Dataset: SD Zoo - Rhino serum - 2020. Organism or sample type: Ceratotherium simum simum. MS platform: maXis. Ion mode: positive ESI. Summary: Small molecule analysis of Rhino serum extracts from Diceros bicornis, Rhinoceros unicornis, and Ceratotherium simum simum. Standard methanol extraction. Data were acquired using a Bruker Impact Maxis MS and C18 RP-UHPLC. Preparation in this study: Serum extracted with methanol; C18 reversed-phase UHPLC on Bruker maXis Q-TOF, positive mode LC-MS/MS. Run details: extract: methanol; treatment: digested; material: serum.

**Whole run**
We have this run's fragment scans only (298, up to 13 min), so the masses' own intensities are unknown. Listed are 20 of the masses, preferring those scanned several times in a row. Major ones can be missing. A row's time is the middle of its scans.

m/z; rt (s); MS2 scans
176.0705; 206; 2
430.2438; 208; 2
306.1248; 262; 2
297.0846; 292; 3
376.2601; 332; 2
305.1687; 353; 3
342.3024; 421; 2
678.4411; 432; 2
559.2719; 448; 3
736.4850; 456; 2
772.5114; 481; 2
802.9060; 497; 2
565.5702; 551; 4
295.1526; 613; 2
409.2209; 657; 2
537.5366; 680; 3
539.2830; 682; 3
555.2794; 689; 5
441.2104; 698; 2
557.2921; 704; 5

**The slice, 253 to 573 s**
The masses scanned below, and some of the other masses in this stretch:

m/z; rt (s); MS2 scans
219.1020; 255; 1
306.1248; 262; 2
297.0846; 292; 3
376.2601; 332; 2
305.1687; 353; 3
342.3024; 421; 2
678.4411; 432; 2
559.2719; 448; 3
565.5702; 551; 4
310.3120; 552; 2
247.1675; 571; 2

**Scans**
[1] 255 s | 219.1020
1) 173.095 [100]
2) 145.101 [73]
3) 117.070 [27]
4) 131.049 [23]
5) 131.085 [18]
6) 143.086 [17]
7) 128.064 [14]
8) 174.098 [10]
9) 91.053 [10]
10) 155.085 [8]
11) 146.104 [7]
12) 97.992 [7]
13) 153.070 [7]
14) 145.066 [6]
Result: Ion formula C13H15O3+; adduct and structure open.
Annotated peaks: 91.053 C7H7+; 117.070 C9H9+; 131.049 C9H7O+ (C4H8O2 lost); 131.085 C10H11+ (C3H4O3 lost); 143.086 C11H11+ (C2H4O3 lost); 145.066 C10H9O+ (C3H6O2 lost); 145.101 C11H13+ (C2H2O3 lost); 153.070 C12H9+; 155.085 C12H11+ (CH2O2 + H2O lost); 173.095 C12H13O+ (CH2O2 lost)

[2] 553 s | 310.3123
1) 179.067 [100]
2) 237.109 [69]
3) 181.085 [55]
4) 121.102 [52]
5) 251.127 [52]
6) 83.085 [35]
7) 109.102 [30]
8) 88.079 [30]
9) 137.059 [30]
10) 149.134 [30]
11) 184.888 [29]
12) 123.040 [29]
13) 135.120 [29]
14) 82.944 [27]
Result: Tentative composition C20H40NO+. A better scan would help confirm this. Some main peaks are unassigned, so the spectrum may be mixed.

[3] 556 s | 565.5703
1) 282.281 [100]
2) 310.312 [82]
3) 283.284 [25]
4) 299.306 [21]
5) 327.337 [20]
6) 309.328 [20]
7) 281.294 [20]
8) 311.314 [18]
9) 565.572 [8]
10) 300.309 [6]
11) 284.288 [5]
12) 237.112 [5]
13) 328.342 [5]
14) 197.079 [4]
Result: [M+H]+ of C36H72N2O2; probably N-[2-(hexadecanoylamino)ethyl]octadecanamide, CCCCCCCCCCCCCCCCCC(=O)NCCNC(=O)CCCCCCCCCCCCCCC or a near isomer.
Annotated peaks: 281.294 C18H37N2+; 282.281 C18H36NO+; 299.306 C18H39N2O+; 309.328 C20H41N2+; 310.312 C20H40NO+; 327.337 C20H43N2O+

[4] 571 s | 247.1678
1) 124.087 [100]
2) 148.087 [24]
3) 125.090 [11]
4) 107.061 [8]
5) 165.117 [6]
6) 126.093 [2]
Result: Tentative composition C12H19N6+.
Annotated peaks: 107.061 C6H7N2+; 124.087 C6H10N3+; 148.087 C8H10N3+ (C4H9N3 lost)

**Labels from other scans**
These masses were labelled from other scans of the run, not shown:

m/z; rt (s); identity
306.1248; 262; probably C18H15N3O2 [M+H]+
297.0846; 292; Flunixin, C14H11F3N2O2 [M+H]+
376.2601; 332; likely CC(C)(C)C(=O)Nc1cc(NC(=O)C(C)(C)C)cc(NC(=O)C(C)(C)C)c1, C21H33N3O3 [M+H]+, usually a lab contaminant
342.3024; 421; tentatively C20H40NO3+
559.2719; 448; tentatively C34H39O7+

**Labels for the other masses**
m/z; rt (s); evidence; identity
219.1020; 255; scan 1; C13H15O3+
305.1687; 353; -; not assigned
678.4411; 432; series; probably an ethoxylated polymer, in a series with steps of C2H4O
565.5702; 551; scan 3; likely N-[2-(hexadecanoylamino)ethyl]octadecanamide or an isomer, C36H72N2O2 [M+H]+, usually a lab contaminant
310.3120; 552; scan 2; tentatively C20H40NO+ (the spectrum may be mixed)
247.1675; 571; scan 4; tentatively C12H19N6+